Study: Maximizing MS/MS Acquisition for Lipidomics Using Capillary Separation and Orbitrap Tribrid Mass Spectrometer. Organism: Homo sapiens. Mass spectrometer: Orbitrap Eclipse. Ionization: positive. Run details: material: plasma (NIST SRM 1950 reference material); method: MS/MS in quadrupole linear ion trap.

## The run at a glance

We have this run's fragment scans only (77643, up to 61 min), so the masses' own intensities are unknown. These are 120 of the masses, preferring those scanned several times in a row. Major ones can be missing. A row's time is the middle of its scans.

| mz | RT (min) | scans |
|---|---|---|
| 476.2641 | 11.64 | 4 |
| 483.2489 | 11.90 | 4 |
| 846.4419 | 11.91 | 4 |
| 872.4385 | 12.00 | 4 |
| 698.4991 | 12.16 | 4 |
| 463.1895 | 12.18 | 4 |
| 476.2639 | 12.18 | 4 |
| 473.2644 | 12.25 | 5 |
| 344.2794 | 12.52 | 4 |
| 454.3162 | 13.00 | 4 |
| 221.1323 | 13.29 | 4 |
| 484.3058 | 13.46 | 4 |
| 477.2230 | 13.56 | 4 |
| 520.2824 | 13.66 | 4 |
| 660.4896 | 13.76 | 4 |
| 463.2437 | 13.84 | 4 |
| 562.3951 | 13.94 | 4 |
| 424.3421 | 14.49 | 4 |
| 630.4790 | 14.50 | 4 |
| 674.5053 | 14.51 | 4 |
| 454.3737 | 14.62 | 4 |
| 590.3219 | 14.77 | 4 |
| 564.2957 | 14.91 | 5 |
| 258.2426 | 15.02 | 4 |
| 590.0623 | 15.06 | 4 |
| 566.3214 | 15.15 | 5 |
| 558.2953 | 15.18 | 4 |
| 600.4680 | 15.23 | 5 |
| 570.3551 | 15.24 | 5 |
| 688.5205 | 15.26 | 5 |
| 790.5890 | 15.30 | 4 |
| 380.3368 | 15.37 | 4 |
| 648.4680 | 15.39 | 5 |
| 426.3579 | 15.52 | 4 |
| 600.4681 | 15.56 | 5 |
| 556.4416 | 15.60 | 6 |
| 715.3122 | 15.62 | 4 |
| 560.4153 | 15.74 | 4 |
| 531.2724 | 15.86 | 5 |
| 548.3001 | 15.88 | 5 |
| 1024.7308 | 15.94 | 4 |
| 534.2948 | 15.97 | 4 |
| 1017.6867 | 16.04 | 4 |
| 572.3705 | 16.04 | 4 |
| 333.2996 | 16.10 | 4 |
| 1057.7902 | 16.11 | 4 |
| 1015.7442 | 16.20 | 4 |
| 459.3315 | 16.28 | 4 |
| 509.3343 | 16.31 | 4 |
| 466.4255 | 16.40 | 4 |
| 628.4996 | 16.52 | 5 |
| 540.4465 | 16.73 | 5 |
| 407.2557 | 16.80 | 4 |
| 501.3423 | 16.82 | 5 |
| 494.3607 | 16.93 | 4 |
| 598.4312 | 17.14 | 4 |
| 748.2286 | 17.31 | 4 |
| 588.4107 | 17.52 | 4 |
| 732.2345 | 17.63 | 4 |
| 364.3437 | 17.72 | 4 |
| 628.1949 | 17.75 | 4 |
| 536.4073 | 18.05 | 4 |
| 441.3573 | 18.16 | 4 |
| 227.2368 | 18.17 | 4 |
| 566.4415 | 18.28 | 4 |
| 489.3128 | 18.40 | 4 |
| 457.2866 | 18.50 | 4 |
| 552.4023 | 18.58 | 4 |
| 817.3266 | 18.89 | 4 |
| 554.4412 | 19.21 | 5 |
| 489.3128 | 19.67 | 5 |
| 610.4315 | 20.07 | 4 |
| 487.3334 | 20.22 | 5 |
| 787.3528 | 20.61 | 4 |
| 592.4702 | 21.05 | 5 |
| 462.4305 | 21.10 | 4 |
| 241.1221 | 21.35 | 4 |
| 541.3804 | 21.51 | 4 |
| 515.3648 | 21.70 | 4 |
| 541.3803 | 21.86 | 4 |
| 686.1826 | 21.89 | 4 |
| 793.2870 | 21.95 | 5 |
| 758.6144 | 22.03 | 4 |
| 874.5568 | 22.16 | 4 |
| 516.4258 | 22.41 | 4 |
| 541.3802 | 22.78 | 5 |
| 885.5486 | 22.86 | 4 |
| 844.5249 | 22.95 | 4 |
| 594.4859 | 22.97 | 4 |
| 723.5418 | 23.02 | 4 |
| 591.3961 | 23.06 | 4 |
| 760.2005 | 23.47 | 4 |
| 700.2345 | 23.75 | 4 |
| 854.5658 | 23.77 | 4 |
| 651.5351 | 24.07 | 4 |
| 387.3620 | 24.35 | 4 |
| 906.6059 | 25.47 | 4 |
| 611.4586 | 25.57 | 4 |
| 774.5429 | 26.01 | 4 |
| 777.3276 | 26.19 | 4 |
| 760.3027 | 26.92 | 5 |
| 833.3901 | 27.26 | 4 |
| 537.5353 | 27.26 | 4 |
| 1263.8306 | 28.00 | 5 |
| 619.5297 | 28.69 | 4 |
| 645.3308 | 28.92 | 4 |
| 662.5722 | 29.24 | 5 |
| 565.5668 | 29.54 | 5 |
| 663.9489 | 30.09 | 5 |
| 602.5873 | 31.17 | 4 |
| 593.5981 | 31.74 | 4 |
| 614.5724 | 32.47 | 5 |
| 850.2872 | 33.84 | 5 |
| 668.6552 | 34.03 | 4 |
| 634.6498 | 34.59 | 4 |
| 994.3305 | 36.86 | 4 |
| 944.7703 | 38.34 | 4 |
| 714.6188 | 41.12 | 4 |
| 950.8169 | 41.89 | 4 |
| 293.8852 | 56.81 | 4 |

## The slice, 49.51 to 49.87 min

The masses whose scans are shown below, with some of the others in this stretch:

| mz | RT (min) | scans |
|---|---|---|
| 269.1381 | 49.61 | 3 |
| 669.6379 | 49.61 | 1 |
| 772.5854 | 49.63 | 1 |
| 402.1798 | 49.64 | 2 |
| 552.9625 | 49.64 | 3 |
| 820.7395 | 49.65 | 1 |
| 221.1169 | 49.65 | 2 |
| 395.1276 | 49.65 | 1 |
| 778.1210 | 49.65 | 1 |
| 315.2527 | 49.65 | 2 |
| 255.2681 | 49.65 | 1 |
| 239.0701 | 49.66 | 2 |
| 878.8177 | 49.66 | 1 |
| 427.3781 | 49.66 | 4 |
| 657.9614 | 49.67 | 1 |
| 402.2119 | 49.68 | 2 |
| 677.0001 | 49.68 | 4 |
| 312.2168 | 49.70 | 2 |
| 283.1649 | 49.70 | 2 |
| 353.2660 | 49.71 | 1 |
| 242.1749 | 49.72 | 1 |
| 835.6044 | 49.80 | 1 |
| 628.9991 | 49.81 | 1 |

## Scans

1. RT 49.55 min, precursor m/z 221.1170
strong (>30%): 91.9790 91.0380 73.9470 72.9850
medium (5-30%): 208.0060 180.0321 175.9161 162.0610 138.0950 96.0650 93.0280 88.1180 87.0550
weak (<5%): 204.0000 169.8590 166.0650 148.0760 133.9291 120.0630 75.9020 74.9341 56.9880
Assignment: Best ion formula, uncertain: C13H17O3+. Some main peaks are unassigned, so the spectrum may be mixed.

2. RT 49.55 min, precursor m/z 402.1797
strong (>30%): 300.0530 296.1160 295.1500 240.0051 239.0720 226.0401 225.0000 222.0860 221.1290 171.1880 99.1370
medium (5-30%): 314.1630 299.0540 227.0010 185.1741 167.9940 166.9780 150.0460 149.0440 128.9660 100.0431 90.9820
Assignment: Not annotated.

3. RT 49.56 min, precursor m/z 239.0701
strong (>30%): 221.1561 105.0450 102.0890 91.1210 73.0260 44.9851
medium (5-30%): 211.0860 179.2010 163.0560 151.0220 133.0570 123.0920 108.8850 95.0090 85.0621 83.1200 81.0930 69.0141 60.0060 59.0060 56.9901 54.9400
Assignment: Precursor loses C6H12O6 to 59.0060.

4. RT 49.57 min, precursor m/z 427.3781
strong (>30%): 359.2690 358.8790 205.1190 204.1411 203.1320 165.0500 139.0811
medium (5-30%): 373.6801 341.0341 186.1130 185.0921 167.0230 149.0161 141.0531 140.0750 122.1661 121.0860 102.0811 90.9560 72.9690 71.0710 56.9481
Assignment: Best ion formula, uncertain: C26H51O4+. Some main peaks are unassigned, so the spectrum may be mixed.

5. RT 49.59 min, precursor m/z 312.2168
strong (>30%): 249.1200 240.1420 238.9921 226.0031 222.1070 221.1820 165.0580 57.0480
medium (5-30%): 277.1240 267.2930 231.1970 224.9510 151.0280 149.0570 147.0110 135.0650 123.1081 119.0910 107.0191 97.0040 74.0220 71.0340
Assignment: Best ion formula, uncertain: C17H30NO4+. Some main peaks are unassigned, so the spectrum may be mixed.

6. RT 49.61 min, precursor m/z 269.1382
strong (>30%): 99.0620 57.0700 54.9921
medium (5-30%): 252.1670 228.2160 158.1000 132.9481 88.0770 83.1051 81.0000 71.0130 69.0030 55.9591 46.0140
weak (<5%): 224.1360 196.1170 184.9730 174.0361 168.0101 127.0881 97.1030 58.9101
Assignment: Best ion formula, uncertain: C14H21O5+. The call may need more than this one scan. Some main peaks are unassigned, so the spectrum may be mixed.

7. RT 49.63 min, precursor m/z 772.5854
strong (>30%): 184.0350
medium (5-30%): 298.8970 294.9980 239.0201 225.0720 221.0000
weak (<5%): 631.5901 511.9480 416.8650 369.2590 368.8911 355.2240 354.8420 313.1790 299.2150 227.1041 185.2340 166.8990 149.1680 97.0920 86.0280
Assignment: Best ion formula, uncertain: C43H83NO8P+. This scan alone may not settle the call.

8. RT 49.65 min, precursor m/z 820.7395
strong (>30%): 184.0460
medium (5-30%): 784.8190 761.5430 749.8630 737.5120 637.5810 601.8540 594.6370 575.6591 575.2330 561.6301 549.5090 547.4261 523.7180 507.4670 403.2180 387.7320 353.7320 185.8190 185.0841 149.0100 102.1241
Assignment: Best ion formula, uncertain: C51H98NO6+. Some main peaks are unassigned, so the spectrum may be mixed.

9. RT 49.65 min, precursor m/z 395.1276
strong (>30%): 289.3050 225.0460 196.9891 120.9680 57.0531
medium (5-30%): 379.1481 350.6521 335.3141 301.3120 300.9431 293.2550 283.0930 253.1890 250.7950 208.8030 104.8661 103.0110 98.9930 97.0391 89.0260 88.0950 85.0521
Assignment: Not annotated.

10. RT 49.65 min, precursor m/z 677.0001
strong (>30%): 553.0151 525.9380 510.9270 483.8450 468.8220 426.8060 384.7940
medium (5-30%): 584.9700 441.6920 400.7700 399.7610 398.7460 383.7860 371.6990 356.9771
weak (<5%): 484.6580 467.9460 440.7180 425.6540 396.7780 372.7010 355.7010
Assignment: Reads as inorganic or metal-containing ion.

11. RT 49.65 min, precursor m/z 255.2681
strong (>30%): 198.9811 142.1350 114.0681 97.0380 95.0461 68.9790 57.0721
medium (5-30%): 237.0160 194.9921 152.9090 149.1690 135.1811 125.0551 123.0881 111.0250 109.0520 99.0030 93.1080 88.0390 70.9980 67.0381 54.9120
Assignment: No annotation.

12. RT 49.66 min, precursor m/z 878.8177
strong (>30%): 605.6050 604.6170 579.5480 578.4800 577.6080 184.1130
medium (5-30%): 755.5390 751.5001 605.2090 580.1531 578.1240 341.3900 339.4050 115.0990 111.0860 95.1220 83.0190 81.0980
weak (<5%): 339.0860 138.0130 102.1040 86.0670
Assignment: Best ion formula, uncertain: C55H108NO6+.

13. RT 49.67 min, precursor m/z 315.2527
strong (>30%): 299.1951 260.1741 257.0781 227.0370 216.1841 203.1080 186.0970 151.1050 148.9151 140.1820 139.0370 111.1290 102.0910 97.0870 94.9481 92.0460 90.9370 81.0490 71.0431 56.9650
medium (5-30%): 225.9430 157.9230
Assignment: No annotation.

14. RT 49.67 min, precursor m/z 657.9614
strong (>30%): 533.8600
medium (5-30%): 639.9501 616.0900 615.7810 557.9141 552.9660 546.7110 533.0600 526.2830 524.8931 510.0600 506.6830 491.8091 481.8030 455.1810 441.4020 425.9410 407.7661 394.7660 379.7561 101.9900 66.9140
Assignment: Reads as inorganic or metal-containing ion.

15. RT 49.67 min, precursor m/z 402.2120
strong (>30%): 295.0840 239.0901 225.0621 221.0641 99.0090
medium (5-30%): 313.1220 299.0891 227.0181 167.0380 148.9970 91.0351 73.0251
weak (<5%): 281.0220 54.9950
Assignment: Reads as siloxane background ion. This scan alone may not settle the call.

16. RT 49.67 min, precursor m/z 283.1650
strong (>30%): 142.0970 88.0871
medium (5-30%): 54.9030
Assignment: Best ion formula, uncertain: C14H23N2O4+. This scan alone may not settle the call. Some main peaks are unassigned, so the spectrum may be mixed.

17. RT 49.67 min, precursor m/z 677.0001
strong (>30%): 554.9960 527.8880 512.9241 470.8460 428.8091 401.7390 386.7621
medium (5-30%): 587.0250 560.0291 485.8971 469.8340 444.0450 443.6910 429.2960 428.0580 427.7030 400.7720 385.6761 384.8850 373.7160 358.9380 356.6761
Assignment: Reads as inorganic or metal-containing ion.

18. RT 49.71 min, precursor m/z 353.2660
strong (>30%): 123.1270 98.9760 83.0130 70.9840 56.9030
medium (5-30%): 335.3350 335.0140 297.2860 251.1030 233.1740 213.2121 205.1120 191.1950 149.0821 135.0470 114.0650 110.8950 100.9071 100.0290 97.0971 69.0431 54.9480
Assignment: No annotation.

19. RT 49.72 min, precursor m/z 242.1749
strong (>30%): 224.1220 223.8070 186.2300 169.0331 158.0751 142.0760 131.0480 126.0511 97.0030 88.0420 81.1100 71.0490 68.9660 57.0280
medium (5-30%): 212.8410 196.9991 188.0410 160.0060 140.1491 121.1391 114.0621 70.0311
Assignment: Best ion formula, uncertain: C13H24NO3+. Some main peaks are unassigned, so the spectrum may be mixed.

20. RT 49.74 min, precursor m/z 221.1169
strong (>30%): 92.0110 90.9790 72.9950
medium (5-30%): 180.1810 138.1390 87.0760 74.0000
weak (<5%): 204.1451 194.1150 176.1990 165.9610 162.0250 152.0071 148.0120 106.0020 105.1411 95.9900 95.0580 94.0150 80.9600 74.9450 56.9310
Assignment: Best ion formula, uncertain: C13H17O3+. This scan alone may not settle the call. Some main peaks are unassigned, so the spectrum may be mixed.

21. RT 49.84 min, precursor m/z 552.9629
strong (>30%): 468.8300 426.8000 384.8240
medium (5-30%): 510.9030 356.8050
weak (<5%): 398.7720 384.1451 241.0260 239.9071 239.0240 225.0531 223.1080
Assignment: Reads as inorganic or metal-containing ion.

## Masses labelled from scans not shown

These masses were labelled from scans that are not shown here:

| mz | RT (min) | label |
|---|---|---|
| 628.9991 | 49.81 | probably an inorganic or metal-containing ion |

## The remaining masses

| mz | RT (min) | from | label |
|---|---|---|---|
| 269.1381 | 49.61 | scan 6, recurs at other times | tentatively C14H21O5+ (the spectrum may be mixed) (perhaps background, or a peak's tail) |
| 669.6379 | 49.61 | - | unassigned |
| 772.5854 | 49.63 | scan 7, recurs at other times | tentatively C43H83NO8P+ (perhaps background, or a peak's tail) |
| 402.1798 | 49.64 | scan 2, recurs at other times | unassigned (perhaps background, or a peak's tail) |
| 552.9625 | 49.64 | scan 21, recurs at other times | probably an inorganic or metal-containing ion (perhaps background, or a peak's tail) |
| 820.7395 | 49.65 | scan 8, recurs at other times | tentatively C51H98NO6+ (the spectrum may be mixed) (perhaps background, or a peak's tail) |
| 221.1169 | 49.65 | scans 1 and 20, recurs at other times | tentatively C13H17O3+ (the spectrum may be mixed) (perhaps background, or a peak's tail) |
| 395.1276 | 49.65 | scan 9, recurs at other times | unassigned (perhaps background, or a peak's tail) |
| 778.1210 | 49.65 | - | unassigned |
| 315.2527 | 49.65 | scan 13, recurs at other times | unassigned (perhaps background, or a peak's tail) |
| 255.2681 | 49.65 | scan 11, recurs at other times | unassigned (perhaps background, or a peak's tail) |
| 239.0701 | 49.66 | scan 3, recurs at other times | unassigned (perhaps background, or a peak's tail) |
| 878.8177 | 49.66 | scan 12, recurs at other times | tentatively C55H108NO6+ (perhaps background, or a peak's tail) |
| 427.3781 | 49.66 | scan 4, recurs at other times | tentatively C26H51O4+ (the spectrum may be mixed) (perhaps background, or a peak's tail) |
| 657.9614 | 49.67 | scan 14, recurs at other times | probably an inorganic or metal-containing ion (perhaps background, or a peak's tail) |
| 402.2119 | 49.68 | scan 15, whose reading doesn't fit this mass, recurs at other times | unassigned (perhaps background, or a peak's tail) |
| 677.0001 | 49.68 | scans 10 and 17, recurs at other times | probably an inorganic or metal-containing ion (perhaps background, or a peak's tail) |
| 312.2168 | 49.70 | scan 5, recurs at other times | tentatively C17H30NO4+ (the spectrum may be mixed) (perhaps background, or a peak's tail) |
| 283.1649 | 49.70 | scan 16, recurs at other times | tentatively C14H23N2O4+ (the spectrum may be mixed) (perhaps background, or a peak's tail) |
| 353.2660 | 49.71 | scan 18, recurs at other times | unassigned (perhaps background, or a peak's tail) |
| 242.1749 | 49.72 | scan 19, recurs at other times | tentatively C13H24NO3+ (the spectrum may be mixed) (perhaps background, or a peak's tail) |
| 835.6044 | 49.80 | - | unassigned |